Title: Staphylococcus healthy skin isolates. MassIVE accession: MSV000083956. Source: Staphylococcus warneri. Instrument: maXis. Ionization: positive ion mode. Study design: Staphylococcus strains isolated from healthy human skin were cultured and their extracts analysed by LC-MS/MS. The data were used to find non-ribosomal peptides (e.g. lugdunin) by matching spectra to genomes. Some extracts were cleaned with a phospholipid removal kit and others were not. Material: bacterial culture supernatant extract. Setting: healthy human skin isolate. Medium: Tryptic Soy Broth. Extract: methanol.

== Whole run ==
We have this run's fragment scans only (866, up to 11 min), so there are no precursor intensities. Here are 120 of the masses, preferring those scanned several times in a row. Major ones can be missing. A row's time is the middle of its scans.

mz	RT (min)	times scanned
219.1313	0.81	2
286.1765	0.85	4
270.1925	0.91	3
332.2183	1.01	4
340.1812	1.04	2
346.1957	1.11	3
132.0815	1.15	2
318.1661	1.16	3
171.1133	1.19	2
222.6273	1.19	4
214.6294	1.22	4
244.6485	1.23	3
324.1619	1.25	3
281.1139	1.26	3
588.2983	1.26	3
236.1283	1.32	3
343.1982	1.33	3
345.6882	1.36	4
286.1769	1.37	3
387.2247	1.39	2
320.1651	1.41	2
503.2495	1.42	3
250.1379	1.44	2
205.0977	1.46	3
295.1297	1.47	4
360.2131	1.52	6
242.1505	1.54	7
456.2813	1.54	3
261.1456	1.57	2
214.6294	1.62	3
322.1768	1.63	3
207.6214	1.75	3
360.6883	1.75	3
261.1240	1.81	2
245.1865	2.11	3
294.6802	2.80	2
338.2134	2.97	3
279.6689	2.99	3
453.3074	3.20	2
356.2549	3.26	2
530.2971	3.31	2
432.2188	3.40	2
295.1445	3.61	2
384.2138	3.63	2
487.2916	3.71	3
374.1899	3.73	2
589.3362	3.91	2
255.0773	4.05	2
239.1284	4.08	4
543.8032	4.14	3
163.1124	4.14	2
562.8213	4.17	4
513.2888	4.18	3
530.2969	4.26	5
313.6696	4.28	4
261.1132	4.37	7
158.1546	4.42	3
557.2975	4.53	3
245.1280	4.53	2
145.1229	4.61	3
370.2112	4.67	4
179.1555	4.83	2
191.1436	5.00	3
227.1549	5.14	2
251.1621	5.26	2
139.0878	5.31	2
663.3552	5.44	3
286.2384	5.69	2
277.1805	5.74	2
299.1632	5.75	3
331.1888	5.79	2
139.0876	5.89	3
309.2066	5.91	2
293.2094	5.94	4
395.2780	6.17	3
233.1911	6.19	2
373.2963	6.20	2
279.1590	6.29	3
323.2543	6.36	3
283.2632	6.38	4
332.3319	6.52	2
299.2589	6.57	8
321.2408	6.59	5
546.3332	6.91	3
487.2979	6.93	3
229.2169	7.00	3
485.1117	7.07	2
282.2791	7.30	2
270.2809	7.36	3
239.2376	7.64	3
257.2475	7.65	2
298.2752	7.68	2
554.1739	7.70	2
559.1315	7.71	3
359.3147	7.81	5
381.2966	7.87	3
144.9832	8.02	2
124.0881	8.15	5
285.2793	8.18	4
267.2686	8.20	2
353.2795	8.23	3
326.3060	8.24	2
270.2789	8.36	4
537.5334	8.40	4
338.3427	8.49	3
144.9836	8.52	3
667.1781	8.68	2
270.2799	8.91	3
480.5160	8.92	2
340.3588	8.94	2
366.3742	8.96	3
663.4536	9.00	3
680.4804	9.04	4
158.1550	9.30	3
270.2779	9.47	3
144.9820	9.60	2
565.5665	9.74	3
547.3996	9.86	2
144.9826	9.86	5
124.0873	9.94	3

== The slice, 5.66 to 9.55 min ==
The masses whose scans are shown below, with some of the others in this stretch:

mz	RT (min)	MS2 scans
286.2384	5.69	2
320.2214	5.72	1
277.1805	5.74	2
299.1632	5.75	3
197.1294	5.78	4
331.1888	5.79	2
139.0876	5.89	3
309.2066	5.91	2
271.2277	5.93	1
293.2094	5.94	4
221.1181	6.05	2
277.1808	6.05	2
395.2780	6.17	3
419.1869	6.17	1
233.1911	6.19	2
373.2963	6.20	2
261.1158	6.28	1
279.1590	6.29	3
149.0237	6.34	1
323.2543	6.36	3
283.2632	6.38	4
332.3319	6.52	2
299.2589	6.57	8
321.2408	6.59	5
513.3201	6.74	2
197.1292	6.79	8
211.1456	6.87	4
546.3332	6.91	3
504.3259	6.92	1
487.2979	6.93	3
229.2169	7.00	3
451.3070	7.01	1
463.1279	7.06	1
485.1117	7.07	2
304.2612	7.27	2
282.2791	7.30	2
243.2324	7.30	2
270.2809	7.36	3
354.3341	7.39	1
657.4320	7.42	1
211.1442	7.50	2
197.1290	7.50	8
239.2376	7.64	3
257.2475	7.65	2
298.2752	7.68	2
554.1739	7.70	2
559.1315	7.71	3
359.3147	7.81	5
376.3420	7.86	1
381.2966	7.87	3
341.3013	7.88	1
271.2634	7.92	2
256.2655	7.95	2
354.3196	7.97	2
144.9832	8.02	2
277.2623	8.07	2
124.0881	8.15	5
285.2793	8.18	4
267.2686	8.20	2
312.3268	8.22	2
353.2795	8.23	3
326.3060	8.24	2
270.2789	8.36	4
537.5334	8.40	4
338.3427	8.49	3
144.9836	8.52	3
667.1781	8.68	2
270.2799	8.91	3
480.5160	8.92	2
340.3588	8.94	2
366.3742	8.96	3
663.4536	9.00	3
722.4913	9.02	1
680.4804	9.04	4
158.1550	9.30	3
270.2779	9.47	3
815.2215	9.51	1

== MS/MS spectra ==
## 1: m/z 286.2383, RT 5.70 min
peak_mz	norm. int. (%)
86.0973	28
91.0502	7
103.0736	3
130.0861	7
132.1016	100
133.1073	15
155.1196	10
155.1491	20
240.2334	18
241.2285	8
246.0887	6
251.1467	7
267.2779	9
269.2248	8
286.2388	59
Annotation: C16H32NO3+; most likely C16H31NO3 as [M+H]+. No structure assigned. This scan alone may not settle the call.
Assigned peaks:
  86.0973 C5H12N+
  130.0861 C6H12NO2+
  132.1016 C6H14NO2+
  240.2334 C15H30NO+ (loss of CH2O2)
  286.2388 C16H32NO3+ precursor

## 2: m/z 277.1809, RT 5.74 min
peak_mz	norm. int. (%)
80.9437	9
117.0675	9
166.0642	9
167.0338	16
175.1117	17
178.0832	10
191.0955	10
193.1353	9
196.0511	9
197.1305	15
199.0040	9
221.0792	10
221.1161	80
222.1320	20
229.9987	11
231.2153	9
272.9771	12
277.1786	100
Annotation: Best ion formula, uncertain: C17H25O3+. This scan alone may not settle the call.

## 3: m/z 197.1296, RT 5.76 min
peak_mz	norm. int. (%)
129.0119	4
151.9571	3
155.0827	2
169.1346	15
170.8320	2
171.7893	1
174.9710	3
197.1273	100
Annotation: Best ion formula, uncertain: C10H17N2O2+. This scan alone may not settle the call.
Assigned peaks:
  155.0827 C7H11N2O2+ (loss of C3H6)
  169.1346 C9H17N2O+ (loss of CO)
  197.1273 C10H17N2O2+ precursor

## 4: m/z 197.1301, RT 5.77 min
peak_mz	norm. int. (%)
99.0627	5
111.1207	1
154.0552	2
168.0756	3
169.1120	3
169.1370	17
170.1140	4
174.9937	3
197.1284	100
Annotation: Best ion formula, uncertain: C10H17N2O2+. This scan alone may not settle the call.

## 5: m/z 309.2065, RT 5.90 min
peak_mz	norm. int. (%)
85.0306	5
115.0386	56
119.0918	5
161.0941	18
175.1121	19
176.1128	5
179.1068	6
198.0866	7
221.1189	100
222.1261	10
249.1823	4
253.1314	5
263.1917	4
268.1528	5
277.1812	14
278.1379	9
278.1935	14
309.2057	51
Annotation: Best ion formula, uncertain: C18H29O4+. This scan alone may not settle the call.
Assigned peaks:
  115.0386 C5H7O3+
  161.0941 C11H13O+
  175.1121 C12H15O+
  179.1068 C11H15O2+
  221.1189 C13H17O3+ (loss of C5H12O)
  249.1823 C16H25O2+ (loss of C2H4O2)
  277.1812 C17H25O3+ (loss of CH4O)
  309.2057 C18H29O4+ precursor

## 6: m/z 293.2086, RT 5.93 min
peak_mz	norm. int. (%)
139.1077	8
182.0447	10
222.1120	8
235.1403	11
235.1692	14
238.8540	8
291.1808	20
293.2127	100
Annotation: Best ion formula, uncertain: C18H29O3+. This scan alone may not settle the call.

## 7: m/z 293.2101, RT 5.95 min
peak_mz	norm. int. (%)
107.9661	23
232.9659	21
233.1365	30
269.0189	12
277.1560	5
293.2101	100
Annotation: Best ion formula, uncertain: C18H29O3+. This scan alone may not settle the call.

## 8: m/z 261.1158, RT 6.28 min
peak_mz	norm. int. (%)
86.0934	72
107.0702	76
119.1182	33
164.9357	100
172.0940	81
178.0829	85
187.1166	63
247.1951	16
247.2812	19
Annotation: Precursor loses C2H2O3 to 187.1166. No formula scored well. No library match.

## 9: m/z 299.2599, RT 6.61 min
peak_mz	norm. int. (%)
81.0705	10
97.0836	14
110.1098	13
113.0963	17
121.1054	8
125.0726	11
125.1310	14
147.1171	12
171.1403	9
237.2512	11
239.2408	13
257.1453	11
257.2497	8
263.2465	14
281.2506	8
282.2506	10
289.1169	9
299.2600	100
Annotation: Best ion formula, uncertain: C18H35O3+.

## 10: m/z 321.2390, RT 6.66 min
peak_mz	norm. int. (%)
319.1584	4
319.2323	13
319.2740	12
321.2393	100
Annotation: Best ion formula, uncertain: C18H34NaO3+. Another ion of the same compound would help confirm this.

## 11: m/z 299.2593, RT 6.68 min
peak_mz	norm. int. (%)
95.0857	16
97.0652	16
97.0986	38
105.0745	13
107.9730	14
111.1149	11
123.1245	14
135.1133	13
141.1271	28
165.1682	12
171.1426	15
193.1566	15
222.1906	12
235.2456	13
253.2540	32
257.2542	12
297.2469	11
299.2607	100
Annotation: Composition C18H35O3+; not identified further. This scan alone may not settle the call.

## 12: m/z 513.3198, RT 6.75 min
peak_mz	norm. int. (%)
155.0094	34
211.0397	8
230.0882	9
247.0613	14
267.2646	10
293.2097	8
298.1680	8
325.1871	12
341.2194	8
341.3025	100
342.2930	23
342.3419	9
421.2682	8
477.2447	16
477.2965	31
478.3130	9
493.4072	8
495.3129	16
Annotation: Probably LPG 18:0, C24H49O9P, as [M+H]+.
Assigned peaks:
  155.0094 C3H8O5P+
  341.3025 C21H41O3+
  421.2682 C21H42O6P+ (loss of C3H8O3)
  477.2965 C24H46O7P+ (loss of 2 H2O)
  495.3129 C24H48O8P+ (loss of H2O)

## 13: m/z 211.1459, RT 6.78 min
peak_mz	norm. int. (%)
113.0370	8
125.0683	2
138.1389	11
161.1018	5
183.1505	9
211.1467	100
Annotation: Precursor loses CO to 183.1505. Tentative formulas, best first: C11H19N2O2+, score 0.11. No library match.

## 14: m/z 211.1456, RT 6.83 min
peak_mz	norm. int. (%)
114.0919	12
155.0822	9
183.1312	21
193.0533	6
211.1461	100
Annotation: Best ion formula, uncertain: C11H19N2O2+. This scan alone may not settle the call.

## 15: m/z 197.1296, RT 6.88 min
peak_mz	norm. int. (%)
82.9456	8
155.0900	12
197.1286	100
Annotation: Best ion formula, uncertain: C10H17N2O2+. This scan alone may not settle the call.

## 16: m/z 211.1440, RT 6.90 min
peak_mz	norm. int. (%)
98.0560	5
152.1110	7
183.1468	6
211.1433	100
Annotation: C11H19N2O2+; most likely C11H18N2O2 as [M+H]+. No structure assigned.

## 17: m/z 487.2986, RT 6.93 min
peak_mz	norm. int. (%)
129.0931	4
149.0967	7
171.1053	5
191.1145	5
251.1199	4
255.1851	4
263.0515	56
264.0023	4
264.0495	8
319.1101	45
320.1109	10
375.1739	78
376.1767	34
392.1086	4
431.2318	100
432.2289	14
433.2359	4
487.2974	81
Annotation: [M+H]+ of C29H43O4P; best candidate, uncertain: CC(C)(C)c1cc2c(c(C(C)(C)C)c1)OP(=O)(O)Oc1c(cc(C(C)(C)C)cc1C(C)(C)C)C2. Likely class: Organic phosphoric acids and derivatives.
Ranked candidates for C29H43O4P [M+H]+:
  CC(C)(C)c1cc2c(c(C(C)(C)C)c1)OP(=O)(O)Oc1c(cc(C(C)(C)C)cc1C(C)(C)C)C2: 0.53
  COP1(=O)Oc2c(cc(C(C)(C)C)cc2C(C)(C)C)-c2cc(C(C)(C)C)cc(C(C)(C)C)c2O1: 0.03
  CC(C)(C)c1cc(C(C)(C)C)c2cc1Cc1cc(c(C(C)(C)C)cc1C(C)(C)C)OP(=O)(O)O2: 0.03
  something else: 0.41
Assigned peaks:
  149.0967 C10H13O+
  319.1101 C17H20O4P+
  375.1739 C21H28O4P+
  431.2318 C25H36O4P+ (loss of C4H8)
  487.2974 C29H44O4P+ precursor

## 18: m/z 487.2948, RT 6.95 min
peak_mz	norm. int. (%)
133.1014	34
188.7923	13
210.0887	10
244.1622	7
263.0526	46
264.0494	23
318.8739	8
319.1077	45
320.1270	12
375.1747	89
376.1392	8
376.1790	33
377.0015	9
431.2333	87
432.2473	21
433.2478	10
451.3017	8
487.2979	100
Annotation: [M+H]+ of C29H43O4P; best candidate, uncertain: CC(C)(C)c1cc2c(c(C(C)(C)C)c1)OP(=O)(O)Oc1c(cc(C(C)(C)C)cc1C(C)(C)C)C2. Likely class: Organic phosphoric acids and derivatives.
Ranked candidates for C29H43O4P [M+H]+:
  CC(C)(C)c1cc2c(c(C(C)(C)C)c1)OP(=O)(O)Oc1c(cc(C(C)(C)C)cc1C(C)(C)C)C2: 0.52
  COP1(=O)Oc2c(cc(C(C)(C)C)cc2C(C)(C)C)-c2cc(C(C)(C)C)cc(C(C)(C)C)c2O1: 0.03
  CC(C)(C)c1cc(C(C)(C)C)c2cc1Cc1cc(c(C(C)(C)C)cc1C(C)(C)C)OP(=O)(O)O2: 0.03
  something else: 0.42
Assigned peaks:
  133.1014 C10H13+
  319.1077 C17H20O4P+
  375.1747 C21H28O4P+
  431.2333 C25H36O4P+ (loss of C4H8)
  487.2979 C29H44O4P+ precursor

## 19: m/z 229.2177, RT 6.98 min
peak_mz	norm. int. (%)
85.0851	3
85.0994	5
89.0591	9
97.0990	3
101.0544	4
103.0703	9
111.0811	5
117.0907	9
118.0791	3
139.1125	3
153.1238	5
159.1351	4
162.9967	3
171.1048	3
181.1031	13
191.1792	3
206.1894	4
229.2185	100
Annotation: Composition C14H29O2+; not identified further. This scan alone may not settle the call.

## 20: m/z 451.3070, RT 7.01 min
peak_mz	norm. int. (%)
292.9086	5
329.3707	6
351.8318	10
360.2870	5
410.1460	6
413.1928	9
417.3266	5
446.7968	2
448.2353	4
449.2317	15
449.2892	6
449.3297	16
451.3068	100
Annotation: Best ion formula, uncertain: C24H44NaO6+. Another ion of the same compound would help confirm this.

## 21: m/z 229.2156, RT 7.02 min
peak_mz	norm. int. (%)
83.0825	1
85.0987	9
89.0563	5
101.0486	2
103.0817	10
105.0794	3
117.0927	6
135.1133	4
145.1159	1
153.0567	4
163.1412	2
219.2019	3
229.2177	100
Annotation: Composition C14H29O2+; not identified further. This scan alone may not settle the call.

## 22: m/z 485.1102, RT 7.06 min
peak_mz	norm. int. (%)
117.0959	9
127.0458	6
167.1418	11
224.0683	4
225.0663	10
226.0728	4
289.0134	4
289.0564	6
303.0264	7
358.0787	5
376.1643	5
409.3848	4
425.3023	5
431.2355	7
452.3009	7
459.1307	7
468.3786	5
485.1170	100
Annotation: Best ion formula, uncertain: C23H21F3N2NaO3S+. Another ion of the same compound would help confirm this.

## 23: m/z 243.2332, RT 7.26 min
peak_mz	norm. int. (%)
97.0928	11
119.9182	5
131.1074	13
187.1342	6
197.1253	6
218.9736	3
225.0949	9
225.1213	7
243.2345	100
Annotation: Composition C15H31O2+; not identified further. This scan alone may not settle the call.

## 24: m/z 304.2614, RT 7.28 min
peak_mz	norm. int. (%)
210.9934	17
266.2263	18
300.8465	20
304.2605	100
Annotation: Composition C18H35NNaO+; not identified further. Another ion of the same compound would help confirm this.

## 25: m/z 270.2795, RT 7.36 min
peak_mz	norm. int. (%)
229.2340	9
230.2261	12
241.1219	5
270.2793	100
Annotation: Best ion formula, uncertain: C17H36NO+. This scan alone may not settle the call.

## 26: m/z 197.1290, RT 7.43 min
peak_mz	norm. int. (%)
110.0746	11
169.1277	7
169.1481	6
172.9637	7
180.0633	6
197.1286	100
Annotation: Best ion formula, uncertain: C10H17N2O2+. This scan alone may not settle the call.

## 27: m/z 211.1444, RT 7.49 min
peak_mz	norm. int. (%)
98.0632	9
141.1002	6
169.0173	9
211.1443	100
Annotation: Composition C11H19N2O2+; not identified further. This scan alone may not settle the call.

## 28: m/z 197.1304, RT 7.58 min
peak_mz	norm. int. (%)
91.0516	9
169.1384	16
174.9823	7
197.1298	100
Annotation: Best ion formula, uncertain: C10H17N2O2+. This scan alone may not settle the call.

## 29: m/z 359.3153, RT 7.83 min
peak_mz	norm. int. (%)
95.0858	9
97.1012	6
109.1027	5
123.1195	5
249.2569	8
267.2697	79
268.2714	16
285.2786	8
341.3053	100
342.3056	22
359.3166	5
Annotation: Composition C21H43O4+; not identified further. Likely class: Glycerolipids.
Assigned peaks:
  95.0858 C7H11+
  97.1012 C7H13+
  109.1027 C8H13+
  249.2569 C18H33+
  267.2697 C18H35O+ (loss of C3H8O3)
  285.2786 C18H37O2+ (loss of C3H6O2)
  341.3053 C21H41O3+ (loss of H2O)
  359.3166 C21H43O4+ precursor

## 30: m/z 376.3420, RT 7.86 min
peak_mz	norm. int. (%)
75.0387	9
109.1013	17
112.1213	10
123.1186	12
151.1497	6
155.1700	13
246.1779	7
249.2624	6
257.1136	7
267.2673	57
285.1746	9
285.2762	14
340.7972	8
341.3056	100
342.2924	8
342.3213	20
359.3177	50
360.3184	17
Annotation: A weak lead: MG 18:0, C21H42O4, [M+NH4]+. This scan alone may not settle the call.
Assigned peaks:
  109.1013 C8H13+
  123.1186 C9H15+
  151.1497 C11H19+
  267.2673 C18H35O+
  285.2762 C18H37O2+ (loss of C3H9NO2)
  341.3056 C21H41O3+ (loss of H2O + NH3)
  359.3177 C21H43O4+ (loss of NH3)

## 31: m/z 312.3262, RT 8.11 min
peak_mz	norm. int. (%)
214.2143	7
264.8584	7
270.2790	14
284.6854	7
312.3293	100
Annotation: Composition C20H42NO+; not identified further.
Ranked candidates for C20H41NO [M+H]+:
  N-propylheptadecanamide, CCCCCCCCCCCCCCCCC(=O)NCCC: 0.14
  N-propan-2-ylheptadecanamide, CCCCCCCCCCCCCCCCC(=O)NC(C)C: 0.04
  something else: 0.82
Assigned peaks:
  214.2143 C13H28NO+ (loss of C7H14)
  270.2790 C17H36NO+ (loss of C3H6)
  312.3293 C20H42NO+ precursor

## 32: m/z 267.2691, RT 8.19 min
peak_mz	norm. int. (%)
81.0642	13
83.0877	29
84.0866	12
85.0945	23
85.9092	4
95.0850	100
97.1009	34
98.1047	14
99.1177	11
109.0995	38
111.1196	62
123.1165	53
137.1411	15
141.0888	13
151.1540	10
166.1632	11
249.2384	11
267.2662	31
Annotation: Composition C18H35O+; not identified further.
Assigned peaks:
  95.0850 C7H11+
  97.1009 C7H13+
  99.1177 C7H15+
  109.0995 C8H13+
  123.1165 C9H15+
  267.2662 C18H35O+ precursor

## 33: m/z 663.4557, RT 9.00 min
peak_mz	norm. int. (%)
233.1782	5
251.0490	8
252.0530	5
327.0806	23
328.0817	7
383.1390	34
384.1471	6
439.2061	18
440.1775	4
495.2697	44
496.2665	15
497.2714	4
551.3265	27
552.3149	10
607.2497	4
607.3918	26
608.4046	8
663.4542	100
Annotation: Level 3: C42H63O4P | [M+H]+ | Tris(2,4-di-tert-butylphenyl)phosphate or isomer | CC(C)(C)c1cc(C(C)(C)C)ccc1OP(=O)(Oc1ccc(C(C)(C)C)cc1C(C)(C)C)Oc1ccc(C(C)(C)C)cc1C(C)(C)C. (Organic acids and derivatives / Organic phosphoric acids and derivatives).
Assigned peaks:
  383.1390 C22H24O4P+
  439.2061 C26H32O4P+
  495.2697 C30H40O4P+
  551.3265 C34H48O4P+
  607.3918 C38H56O4P+ (loss of C4H8)
  663.4542 C42H64O4P+ precursor

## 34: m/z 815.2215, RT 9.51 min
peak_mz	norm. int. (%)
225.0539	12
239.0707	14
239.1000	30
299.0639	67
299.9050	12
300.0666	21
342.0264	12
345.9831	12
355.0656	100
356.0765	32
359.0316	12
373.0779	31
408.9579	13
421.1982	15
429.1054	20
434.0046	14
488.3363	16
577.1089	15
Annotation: Likely siloxane background ion. This scan alone may not settle the call.

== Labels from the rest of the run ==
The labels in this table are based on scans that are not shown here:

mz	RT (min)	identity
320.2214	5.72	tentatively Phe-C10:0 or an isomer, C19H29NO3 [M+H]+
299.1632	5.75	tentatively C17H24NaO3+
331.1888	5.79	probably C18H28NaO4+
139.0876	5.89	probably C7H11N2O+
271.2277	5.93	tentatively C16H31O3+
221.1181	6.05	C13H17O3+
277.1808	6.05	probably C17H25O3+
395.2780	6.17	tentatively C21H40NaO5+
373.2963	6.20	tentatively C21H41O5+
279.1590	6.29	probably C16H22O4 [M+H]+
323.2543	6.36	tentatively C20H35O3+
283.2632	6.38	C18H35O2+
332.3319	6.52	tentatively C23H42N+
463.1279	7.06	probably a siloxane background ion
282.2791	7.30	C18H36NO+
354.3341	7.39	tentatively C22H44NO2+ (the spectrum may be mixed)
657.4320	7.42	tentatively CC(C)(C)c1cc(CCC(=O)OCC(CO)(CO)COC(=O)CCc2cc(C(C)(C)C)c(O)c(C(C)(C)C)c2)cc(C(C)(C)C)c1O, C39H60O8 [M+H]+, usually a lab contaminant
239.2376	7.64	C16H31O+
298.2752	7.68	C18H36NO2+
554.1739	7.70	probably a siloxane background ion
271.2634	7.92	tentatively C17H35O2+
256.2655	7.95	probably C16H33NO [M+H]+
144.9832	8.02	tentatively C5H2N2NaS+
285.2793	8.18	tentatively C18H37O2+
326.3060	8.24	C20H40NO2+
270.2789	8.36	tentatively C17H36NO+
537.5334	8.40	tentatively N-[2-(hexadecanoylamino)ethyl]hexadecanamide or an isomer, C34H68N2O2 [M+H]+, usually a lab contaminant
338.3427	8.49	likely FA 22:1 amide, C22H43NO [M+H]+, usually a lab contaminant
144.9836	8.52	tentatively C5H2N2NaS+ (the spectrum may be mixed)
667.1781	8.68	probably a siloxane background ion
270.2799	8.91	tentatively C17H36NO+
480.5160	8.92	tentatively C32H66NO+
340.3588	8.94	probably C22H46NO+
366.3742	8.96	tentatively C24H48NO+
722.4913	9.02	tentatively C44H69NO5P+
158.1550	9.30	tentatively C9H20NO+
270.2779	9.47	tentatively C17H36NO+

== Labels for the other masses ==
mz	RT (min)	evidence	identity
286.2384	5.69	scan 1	probably C16H31NO3 [M+H]+
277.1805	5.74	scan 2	tentatively C17H25O3+
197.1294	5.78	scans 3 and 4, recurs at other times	tentatively C10H17N2O2+ (perhaps background, or a peak's tail)
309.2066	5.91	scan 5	tentatively C18H29O4+
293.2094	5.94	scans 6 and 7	tentatively C18H29O3+
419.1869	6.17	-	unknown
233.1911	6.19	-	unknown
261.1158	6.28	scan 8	unknown
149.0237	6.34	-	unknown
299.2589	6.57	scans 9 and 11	tentatively C18H35O3+
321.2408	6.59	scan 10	tentatively C18H34NaO3+
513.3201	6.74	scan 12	likely LPG 18:0, C24H49O9P [M+H]+
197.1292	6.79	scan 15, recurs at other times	tentatively C10H17N2O2+ (perhaps background, or a peak's tail)
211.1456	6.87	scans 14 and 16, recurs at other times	probably C11H18N2O2 [M+H]+ (perhaps background, or a peak's tail)
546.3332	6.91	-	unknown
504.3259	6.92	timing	probably [M+NH4]+ of the molecule that gives 487.2979 (C29H43O4P), usually a lab contaminant
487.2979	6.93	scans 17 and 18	tentatively CC(C)(C)c1cc2c(c(C(C)(C)C)c1)OP(=O)(O)Oc1c(cc(C(C)(C)C)cc1C(C)(C)C)C2, C29H43O4P [M+H]+, usually a lab contaminant
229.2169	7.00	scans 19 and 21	probably C14H29O2+
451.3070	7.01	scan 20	tentatively C24H44NaO6+
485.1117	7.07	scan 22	tentatively C23H21F3N2NaO3S+
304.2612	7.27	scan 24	probably C18H35NNaO+
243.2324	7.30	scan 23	probably C15H31O2+
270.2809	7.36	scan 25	tentatively C17H36NO+
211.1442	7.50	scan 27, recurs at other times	probably C11H19N2O2+ (perhaps background, or a peak's tail)
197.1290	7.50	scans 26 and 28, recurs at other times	tentatively C10H17N2O2+ (perhaps background, or a peak's tail)
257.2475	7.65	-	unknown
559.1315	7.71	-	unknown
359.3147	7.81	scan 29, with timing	probably [M+H]+ of the molecule that gives 376.3420 (tentatively MG 18:0)
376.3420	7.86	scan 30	tentatively MG 18:0, C21H42O4 [M+NH4]+
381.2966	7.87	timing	probably [M+Na]+ of the molecule that gives 376.3420 (tentatively MG 18:0)
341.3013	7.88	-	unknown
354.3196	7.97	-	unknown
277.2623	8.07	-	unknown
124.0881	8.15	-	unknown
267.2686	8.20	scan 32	C18H35O+
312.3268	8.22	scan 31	C20H42NO+
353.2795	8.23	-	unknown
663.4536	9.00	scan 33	tentatively Tris(2,4-di-tert-butylphenyl)phosphate or an isomer, C42H63O4P [M+H]+, usually a lab contaminant
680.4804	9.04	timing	probably [M+NH4]+ of the molecule that gives 663.4536 (tentatively Tris(2,4-di-tert-butylphenyl)phosphate or an isomer), usually a lab contaminant
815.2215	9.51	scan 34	probably a siloxane background ion

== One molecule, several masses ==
- At 6.93 min, 2 masses probably come from one molecule, tentatively CC(C)(C)c1cc2c(c(C(C)(C)C)c1)OP(=O)(O)Oc1c(cc(C(C)(C)C)cc1C(C)(C)C)C2 (C29H43O4P), usually a lab contaminant: 487.2979 [M+H]+ and 504.3259 [M+NH4]+.
- At 7.86 min, 3 masses probably come from one molecule, tentatively MG 18:0 (C21H42O4): 376.3420 [M+NH4]+, 359.3147 [M+H]+ and 381.2966 [M+Na]+.
- At 9.00 min, 2 masses probably come from one molecule, tentatively Tris(2,4-di-tert-butylphenyl)phosphate or an isomer (C42H63O4P), usually a lab contaminant: 663.4536 [M+H]+ and 680.4804 [M+NH4]+.